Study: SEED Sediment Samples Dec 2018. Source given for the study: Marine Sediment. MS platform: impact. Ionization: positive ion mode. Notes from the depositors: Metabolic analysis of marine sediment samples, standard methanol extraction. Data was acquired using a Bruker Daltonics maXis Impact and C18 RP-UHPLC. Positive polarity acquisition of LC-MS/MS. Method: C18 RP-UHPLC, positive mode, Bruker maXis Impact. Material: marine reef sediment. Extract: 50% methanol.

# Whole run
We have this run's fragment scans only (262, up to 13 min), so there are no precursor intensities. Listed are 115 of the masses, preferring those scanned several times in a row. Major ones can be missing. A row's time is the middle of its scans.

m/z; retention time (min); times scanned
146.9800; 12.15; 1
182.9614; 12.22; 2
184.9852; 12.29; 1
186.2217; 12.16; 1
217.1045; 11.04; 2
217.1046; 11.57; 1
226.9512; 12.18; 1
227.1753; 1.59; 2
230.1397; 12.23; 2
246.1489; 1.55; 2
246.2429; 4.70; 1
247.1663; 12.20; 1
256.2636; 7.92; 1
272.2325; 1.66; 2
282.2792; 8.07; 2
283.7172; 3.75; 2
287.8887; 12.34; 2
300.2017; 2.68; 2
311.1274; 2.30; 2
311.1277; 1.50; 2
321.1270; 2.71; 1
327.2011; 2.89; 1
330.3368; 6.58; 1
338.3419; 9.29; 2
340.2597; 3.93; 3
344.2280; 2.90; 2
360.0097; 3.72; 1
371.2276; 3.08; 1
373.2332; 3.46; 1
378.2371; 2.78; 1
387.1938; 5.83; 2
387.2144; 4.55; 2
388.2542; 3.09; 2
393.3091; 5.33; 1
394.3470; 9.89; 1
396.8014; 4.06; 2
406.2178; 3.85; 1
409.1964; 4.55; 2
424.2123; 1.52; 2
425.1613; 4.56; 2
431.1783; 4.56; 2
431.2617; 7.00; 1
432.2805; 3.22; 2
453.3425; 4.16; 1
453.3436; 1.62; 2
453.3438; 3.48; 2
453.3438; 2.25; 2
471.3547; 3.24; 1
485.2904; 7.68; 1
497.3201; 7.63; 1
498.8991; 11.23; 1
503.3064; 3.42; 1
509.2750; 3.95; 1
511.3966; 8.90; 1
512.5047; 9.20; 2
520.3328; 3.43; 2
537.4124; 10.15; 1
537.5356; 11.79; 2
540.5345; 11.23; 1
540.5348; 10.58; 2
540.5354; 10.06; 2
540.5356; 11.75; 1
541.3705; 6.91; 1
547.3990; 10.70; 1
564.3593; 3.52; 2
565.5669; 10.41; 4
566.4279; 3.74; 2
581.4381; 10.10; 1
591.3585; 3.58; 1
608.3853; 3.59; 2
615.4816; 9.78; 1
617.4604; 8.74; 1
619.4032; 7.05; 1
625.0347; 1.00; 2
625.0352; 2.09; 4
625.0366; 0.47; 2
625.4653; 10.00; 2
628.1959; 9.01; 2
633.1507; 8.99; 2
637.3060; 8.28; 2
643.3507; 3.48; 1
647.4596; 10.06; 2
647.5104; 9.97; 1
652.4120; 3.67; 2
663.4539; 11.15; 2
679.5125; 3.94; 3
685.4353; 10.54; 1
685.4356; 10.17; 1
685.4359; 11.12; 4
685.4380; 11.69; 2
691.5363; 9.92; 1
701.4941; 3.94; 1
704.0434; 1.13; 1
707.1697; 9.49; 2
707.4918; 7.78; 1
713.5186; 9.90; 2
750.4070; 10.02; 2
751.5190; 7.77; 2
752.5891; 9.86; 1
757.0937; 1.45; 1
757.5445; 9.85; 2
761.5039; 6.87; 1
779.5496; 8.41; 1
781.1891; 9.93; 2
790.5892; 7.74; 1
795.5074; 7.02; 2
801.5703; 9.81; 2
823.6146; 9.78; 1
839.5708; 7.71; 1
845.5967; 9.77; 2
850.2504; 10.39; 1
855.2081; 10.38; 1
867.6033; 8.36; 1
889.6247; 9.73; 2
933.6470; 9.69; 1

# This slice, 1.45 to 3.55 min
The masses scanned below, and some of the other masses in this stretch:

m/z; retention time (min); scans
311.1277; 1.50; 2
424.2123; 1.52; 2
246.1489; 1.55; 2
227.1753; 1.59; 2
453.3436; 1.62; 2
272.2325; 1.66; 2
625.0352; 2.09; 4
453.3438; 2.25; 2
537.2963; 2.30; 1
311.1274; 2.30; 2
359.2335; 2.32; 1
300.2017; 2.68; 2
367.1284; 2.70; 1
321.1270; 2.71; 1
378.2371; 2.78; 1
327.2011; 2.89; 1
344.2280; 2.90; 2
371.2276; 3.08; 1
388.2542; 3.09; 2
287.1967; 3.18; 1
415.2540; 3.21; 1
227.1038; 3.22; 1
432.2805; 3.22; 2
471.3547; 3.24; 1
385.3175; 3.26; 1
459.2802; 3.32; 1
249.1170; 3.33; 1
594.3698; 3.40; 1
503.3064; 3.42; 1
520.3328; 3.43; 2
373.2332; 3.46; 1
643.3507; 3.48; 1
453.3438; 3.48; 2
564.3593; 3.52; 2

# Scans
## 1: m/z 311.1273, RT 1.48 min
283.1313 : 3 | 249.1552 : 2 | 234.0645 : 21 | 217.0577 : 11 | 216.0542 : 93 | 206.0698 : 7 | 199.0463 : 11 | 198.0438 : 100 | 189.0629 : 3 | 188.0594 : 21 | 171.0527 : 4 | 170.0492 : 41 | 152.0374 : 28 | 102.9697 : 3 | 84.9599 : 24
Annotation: Probably not a sample metabolite as such: calcium adduct ion, CaC13H23N2O4+.

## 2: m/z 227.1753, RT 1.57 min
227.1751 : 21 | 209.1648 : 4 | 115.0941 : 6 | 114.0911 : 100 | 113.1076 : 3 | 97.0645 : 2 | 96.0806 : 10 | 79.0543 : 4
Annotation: Ion formula C12H23N2O2+; adduct and structure open.
Peak formulas, by exact mass: 227.1751 = precursor; 114.0911 = C6H12NO+ (loss of C6H11NO); 96.0806 = C6H10N+ (loss of C6H13NO2)

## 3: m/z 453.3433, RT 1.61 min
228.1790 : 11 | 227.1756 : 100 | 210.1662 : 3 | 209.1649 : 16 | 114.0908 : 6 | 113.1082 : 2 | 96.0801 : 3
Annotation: Ion formula probably C24H45N4O4+.
Peak formulas, by exact mass: 227.1756 = C12H23N2O2+; 209.1649 = C12H21N2O+; 114.0908 = C6H12NO+

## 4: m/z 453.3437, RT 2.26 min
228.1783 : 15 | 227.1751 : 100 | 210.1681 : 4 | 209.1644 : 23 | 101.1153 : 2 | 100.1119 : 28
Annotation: Ion formula C24H45N4O4+; adduct and structure open.
Peak formulas, by exact mass: 227.1751 = C12H23N2O2+; 209.1644 = C12H21N2O+; 100.1119 = C6H14N+

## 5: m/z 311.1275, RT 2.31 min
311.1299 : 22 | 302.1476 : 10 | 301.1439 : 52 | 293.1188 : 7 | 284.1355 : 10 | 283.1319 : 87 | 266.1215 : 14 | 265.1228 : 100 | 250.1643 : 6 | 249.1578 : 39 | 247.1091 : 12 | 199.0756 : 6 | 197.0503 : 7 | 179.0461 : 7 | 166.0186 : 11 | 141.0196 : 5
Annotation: Ion formula probably C19H19O4+.

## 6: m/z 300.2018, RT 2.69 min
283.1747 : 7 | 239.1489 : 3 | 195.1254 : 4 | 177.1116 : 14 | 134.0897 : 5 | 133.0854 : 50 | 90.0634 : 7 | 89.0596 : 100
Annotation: Level 3: C12H26O7 | [M+NH4]+ | Hexaethylene glycol or isomer | OCCOCCOCCOCCOCCOCCO. Compound class: Organooxygen compounds.
Peak formulas, by exact mass: 283.1747 = C12H27O7+ (loss of NH3); 133.0854 = C6H13O3+; 89.0596 = C4H9O2+

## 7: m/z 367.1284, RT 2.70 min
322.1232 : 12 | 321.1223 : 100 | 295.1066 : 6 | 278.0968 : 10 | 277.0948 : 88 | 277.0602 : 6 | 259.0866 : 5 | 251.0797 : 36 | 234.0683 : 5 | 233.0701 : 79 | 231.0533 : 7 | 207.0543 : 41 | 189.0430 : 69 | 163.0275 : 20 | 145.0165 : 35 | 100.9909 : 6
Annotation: Candidate ion formulas, none certain: C12H23N4O7S+ 0.50. Top candidate: [M+H]+ of C12H22N4O7S. Under C12H23N4O7S+: fragments: 321.1223 C11H21N4O5S+, 295.1066 C9H19N4O5S+, 277.0948 C9H17N4O4S+, 277.0602 C8H13N4O5S+, 251.0797 C7H15N4O4S+, 234.0683 C11H12N3OS+, 233.0701 C7H13N4O3S+, 207.0543 C5H11N4O3S+, 189.0430 C5H9N4O2S+. Mass differences fit CH2O2 to 321.1223.

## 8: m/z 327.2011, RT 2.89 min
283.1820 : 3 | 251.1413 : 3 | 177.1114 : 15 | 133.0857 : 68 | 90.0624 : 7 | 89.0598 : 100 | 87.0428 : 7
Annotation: [M+H]+ of C14H30O8: heptaethylene glycol, OCCOCCOCCOCCOCCOCCOCCO. Class: Organooxygen compounds.
Ranked candidates for C14H30O8 [M+H]+: heptaethylene glycol, OCCOCCOCCOCCOCCOCCOCCO 97%; none of these 3%
Peak formulas, by exact mass: 177.1114 = C8H17O4+ (loss of C6H14O4); 133.0857 = C6H13O3+ (loss of C8H18O5); 89.0598 = C4H9O2+

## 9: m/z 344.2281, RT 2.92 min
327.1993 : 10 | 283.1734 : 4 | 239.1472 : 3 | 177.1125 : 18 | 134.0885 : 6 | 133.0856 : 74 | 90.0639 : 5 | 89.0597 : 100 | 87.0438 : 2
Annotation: Elutes with scan 8, and the two masses fit one molecule, C14H30O8, as [M+H]+ there and [M+NH4]+ here. Tentative: heptaethylene glycol (C14H30O8, [M+NH4]+), OCCOCCOCCOCCOCCOCCOCCO, or a close isomer. Belongs to Organic oxygen compounds / Organooxygen compounds.
Peak formulas, by exact mass: 133.0856 = C6H13O3+; 89.0597 = C4H9O2+; 87.0438 = C4H7O2+

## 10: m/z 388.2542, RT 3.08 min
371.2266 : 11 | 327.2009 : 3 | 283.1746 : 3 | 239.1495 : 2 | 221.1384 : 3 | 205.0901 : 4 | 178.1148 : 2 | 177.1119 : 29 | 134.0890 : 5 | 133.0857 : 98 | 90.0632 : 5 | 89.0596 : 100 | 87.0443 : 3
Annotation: [M+NH4]+ of C16H34O9, probably Octaethylene glycol, OCCOCCOCCOCCOCCOCCOCCOCCO. Class: Organooxygen compounds.
Ranked candidates for C16H34O9 [M+NH4]+: Octaethylene glycol, OCCOCCOCCOCCOCCOCCOCCOCCO 90%; none of these 10%
Peak formulas, by exact mass: 371.2266 = C16H35O9+ (loss of NH3); 177.1119 = C8H17O4+; 133.0857 = C6H13O3+; 89.0596 = C4H9O2+

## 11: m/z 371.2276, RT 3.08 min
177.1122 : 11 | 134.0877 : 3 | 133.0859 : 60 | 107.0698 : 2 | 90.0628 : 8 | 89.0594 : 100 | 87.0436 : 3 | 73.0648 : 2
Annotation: Elutes with scan 10, and the two masses fit one molecule, C16H34O9, as [M+NH4]+ there and [M+H]+ here. [M+H]+ of C16H34O9: Octaethylene glycol, OCCOCCOCCOCCOCCOCCOCCOCCO. Class: Organooxygen compounds.
Ranked candidates for C16H34O9 [M+H]+: Octaethylene glycol, OCCOCCOCCOCCOCCOCCOCCOCCO 92%; none of these 8%
Peak formulas, by exact mass: 177.1122 = C8H17O4+ (loss of C8H18O5); 133.0859 = C6H13O3+; 89.0594 = C4H9O2+

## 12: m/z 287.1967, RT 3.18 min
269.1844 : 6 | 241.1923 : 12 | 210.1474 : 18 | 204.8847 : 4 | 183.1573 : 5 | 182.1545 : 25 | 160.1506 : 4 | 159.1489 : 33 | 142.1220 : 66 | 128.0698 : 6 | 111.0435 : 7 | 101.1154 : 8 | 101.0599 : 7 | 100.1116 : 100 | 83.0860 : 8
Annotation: C14H27N2O4+; most likely C14H26N2O4 as [M+H]+. No structure assigned. Class: Fatty Acyls.
Ranked candidates for C14H26N2O4 [M+H]+: CC(=O)NCCCCCCNC(=O)CCCCC(=O)O (in silico) 23%; none of these 77%
Peak formulas, by exact mass: 269.1844 = C14H25N2O3+ (loss of H2O); 210.1474 = C12H20NO2+ (loss of C2H7NO2); 182.1545 = C11H20NO+ (loss of C3H7NO3); 159.1489 = C8H19N2O+ (loss of C6H8O3); 142.1220 = C8H16NO+ (loss of C6H11NO3); 128.0698 = C6H10NO2+ (loss of C8H17NO2); 111.0435 = C6H7O2+ (loss of C8H20N2O2); 101.0599 = C5H9O2+ (loss of C9H18N2O2); 100.1116 = C6H14N+ (loss of C8H13NO4); 83.0860 = C6H11+

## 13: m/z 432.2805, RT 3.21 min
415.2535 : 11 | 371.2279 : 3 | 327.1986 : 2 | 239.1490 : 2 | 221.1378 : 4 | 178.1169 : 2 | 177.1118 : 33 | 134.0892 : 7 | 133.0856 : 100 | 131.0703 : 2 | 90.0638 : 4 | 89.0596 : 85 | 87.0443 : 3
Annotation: [M+NH4]+ of C18H38O10, probably Nonaethylene glycol, OCCOCCOCCOCCOCCOCCOCCOCCOCCO. Class: Organooxygen compounds.
Ranked candidates for C18H38O10 [M+NH4]+: Nonaethylene glycol, OCCOCCOCCOCCOCCOCCOCCOCCOCCO 88%; none of these 12%
Peak formulas, by exact mass: 415.2535 = C18H39O10+ (loss of NH3); 177.1118 = C8H17O4+; 133.0856 = C6H13O3+; 89.0596 = C4H9O2+

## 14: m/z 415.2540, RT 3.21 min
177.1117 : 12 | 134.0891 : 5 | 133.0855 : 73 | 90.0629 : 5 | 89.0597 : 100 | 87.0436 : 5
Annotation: Appears at about the same time as scan 13, and the two masses fit one molecule, C18H38O10, as [M+NH4]+ there and [M+H]+ here. C18H38O10, [M+H]+: Nonaethylene glycol or an isomer (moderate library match). OCCOCCOCCOCCOCCOCCOCCOCCOCCO. (Organic oxygen compounds > Organooxygen compounds).
Peak formulas, by exact mass: 177.1117 = C8H17O4+; 133.0855 = C6H13O3+; 89.0597 = C4H9O2+; 87.0436 = C4H7O2+

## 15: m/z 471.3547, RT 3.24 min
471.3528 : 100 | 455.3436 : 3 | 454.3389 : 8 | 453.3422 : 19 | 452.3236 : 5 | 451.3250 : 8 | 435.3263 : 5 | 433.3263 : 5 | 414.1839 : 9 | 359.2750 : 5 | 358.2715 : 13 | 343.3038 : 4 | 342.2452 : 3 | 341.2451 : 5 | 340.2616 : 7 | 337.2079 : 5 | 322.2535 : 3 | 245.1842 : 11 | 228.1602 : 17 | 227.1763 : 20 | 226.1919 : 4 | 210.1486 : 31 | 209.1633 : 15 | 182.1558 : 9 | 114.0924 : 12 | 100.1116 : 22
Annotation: C24H47N4O5+; most likely C24H46N4O5 as [M+H]+. No structure assigned.

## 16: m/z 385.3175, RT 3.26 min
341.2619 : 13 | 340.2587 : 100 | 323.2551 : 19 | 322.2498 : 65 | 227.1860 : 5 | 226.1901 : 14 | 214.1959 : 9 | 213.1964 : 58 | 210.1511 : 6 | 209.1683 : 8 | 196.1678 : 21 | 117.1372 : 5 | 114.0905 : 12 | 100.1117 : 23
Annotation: Candidate ion formulas, none certain: C20H41N4O3+ 0.60. Top candidate: [M+H]+ of C20H40N4O3. Under C20H41N4O3+: fragment formulas: 340.2587 C18H34N3O3+, 227.1860 C11H23N4O+, 226.1901 C12H24N3O+, 213.1964 C12H25N2O+, 114.0905 C6H12NO+, 100.1117 C6H14N+. Mass differences fit C2H7N to 340.2587.

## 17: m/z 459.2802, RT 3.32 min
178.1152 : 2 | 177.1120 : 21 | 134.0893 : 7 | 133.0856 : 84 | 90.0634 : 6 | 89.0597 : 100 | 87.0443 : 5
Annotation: C20H42O11, [M+H]+: decaethylene glycol or an isomer (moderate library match). OCCOCCOCCOCCOCCOCCOCCOCCOCCOCCO. Belongs to Organic oxygen compounds / Organooxygen compounds.
Peak formulas, by exact mass: 177.1120 = C8H17O4+; 133.0856 = C6H13O3+; 89.0597 = C4H9O2+; 87.0443 = C4H7O2+

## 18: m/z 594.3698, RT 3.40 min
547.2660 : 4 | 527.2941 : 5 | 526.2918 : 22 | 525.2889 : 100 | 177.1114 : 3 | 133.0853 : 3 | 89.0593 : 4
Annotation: Ion formula C25H56NO14+; adduct and structure open. A better scan would help confirm this. Much of the strong signal is not assigned to this ion.

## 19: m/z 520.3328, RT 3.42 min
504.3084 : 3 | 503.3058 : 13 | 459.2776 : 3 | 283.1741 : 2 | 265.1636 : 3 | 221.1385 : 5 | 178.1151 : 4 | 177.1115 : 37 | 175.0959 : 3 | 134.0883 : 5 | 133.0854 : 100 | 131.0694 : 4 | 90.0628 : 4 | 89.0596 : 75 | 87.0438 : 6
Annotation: C22H46O12, seen as [M+NH4]+. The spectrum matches undecaethylene glycol, OCCOCCOCCOCCOCCOCCOCCOCCOCCOCCOCCO (MSI level 2). Regioisomers cannot be ruled out by MS2. Class: Organic oxygen compounds > Organooxygen compounds.
Peak formulas, by exact mass: 503.3058 = C22H47O12+ (loss of NH3); 221.1385 = C10H21O5+; 177.1115 = C8H17O4+; 175.0959 = C8H15O4+; 133.0854 = C6H13O3+; 131.0694 = C6H11O3+; 89.0596 = C4H9O2+; 87.0438 = C4H7O2+

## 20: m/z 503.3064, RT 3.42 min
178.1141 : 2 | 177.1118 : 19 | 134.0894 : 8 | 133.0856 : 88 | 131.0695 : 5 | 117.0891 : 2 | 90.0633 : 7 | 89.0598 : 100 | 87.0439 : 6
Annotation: Elutes with scan 19, and the two masses fit one molecule, C22H46O12, as [M+NH4]+ there and [M+H]+ here. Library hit: undecaethylene glycol; C22H46O12; [M+H]+; OCCOCCOCCOCCOCCOCCOCCOCCOCCOCCOCCO. Stereochemistry is not determined. Class: Organic oxygen compounds / Organooxygen compounds.
Peak formulas, by exact mass: 177.1118 = C8H17O4+; 133.0856 = C6H13O3+; 131.0695 = C6H11O3+; 89.0598 = C4H9O2+; 87.0439 = C4H7O2+

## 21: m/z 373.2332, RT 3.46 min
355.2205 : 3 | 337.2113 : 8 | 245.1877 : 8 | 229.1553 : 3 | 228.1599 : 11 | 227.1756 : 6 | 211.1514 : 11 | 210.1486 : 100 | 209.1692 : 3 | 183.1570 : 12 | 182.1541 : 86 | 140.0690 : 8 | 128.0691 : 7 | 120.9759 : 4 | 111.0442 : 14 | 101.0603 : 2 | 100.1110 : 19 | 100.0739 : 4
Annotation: [M+H]+ of C18H32N2O6, probably O=C(O)CCCCC(=O)NCCCCCCNC(=O)CCCCC(=O)O.
Ranked candidates for C18H32N2O6 [M+H]+: O=C(O)CCCCC(=O)NCCCCCCNC(=O)CCCCC(=O)O 78%; none of these 22%
Peak formulas, by exact mass: 337.2113 = C18H29N2O4+ (loss of 2 H2O); 227.1756 = C12H23N2O2+ (loss of C6H10O4); 210.1486 = C12H20NO2+ (loss of C6H13NO4); 182.1541 = C11H20NO+ (loss of C7H13NO5); 111.0442 = C6H7O2+; 100.1110 = C6H14N+

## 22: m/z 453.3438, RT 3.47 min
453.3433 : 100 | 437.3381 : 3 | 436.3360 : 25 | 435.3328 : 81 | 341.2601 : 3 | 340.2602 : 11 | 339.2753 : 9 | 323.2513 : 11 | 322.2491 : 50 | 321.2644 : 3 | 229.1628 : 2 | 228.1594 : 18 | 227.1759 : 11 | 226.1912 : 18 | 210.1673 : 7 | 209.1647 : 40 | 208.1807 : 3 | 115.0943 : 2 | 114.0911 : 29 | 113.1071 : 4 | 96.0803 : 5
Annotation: Ion formula C24H45N4O4+; adduct and structure open. Class: Lactams.
Peak formulas, by exact mass: 453.3433 = precursor; 435.3328 = C24H43N4O3+ (loss of H2O); 339.2753 = C18H35N4O2+ (loss of C6H10O2); 322.2491 = C18H32N3O2+ (loss of C6H13NO2); 228.1594 = C12H22NO3+; 226.1912 = C12H24N3O+; 209.1647 = C12H21N2O+; 114.0911 = C6H12NO+; 113.1071 = C6H13N2+; 96.0803 = C6H10N+

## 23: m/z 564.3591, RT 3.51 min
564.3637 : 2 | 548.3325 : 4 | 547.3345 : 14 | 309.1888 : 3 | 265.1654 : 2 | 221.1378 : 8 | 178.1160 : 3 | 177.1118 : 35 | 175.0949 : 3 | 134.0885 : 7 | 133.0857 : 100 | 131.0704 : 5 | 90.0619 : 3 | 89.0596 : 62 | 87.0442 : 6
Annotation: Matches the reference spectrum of dodecaethylene glycol. Formula C24H50O13, ion [M+NH4]+, structure OCCOCCOCCOCCOCCOCCOCCOCCOCCOCCOCCOCCO. Stereochemistry is not determined. Compound class: Organooxygen compounds.
Peak formulas, by exact mass: 564.3637 = precursor; 221.1378 = C10H21O5+; 177.1118 = C8H17O4+; 133.0857 = C6H13O3+; 131.0704 = C6H11O3+; 89.0596 = C4H9O2+; 87.0442 = C4H7O2+

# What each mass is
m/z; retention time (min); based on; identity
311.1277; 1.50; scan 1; probably a calcium adduct ion
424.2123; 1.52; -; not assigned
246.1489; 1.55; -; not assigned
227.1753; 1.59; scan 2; C12H23N2O2+
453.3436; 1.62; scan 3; tentatively C24H45N4O4+
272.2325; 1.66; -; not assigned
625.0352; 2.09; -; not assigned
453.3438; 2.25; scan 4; C24H45N4O4+
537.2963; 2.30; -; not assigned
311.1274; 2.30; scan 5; tentatively C19H19O4+
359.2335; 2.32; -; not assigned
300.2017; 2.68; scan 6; tentatively Hexaethylene glycol or an isomer, C12H26O7 [M+NH4]+, usually a lab contaminant
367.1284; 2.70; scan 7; not assigned
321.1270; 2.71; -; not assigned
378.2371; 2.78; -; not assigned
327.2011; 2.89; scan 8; heptaethylene glycol, C14H30O8 [M+H]+, usually a lab contaminant
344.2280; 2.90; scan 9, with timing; probably [M+NH4]+ of the molecule that gives 327.2011 (heptaethylene glycol), usually a lab contaminant
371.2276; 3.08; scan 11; Octaethylene glycol, C16H34O9 [M+H]+, usually a lab contaminant
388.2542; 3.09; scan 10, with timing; probably [M+NH4]+ of the molecule that gives 371.2276 (Octaethylene glycol), usually a lab contaminant
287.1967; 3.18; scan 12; probably C14H26N2O4 [M+H]+
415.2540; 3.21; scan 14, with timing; probably [M+H]+ of the molecule that gives 432.2805 (likely Nonaethylene glycol), usually a lab contaminant
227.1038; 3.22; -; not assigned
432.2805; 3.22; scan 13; likely Nonaethylene glycol, C18H38O10 [M+NH4]+, usually a lab contaminant
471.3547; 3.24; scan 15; probably C24H46N4O5 [M+H]+
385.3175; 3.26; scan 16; not assigned
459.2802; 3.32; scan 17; tentatively decaethylene glycol or an isomer, C20H42O11 [M+H]+, usually a lab contaminant
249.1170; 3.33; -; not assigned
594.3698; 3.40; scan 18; probably C25H56NO14+ (the spectrum may be mixed)
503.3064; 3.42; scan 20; putatively undecaethylene glycol, C22H46O12 [M+H]+, usually a lab contaminant
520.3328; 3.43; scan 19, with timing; probably [M+NH4]+ of the molecule that gives 503.3064 (putatively undecaethylene glycol), usually a lab contaminant
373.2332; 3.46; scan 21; likely O=C(O)CCCCC(=O)NCCCCCCNC(=O)CCCCC(=O)O, C18H32N2O6 [M+H]+, usually a lab contaminant
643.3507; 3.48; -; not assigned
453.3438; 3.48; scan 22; C24H45N4O4+
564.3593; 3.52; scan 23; putatively dodecaethylene glycol, C24H50O13 [M+NH4]+, usually a lab contaminant

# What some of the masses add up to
- At 2.89 min, 2 masses probably come from one molecule, heptaethylene glycol (C14H30O8), usually a lab contaminant: 327.2011 [M+H]+ and 344.2280 [M+NH4]+.
- At 3.08 min, 2 masses probably come from one molecule, Octaethylene glycol (C16H34O9), usually a lab contaminant: 371.2276 [M+H]+ and 388.2542 [M+NH4]+.
- At 3.22 min, 2 masses probably come from one molecule, likely Nonaethylene glycol (C18H38O10), usually a lab contaminant: 432.2805 [M+NH4]+ and 415.2540 [M+H]+.
- At 3.42 min, 2 masses probably come from one molecule, putatively undecaethylene glycol (C22H46O12), usually a lab contaminant: 503.3064 [M+H]+ and 520.3328 [M+NH4]+.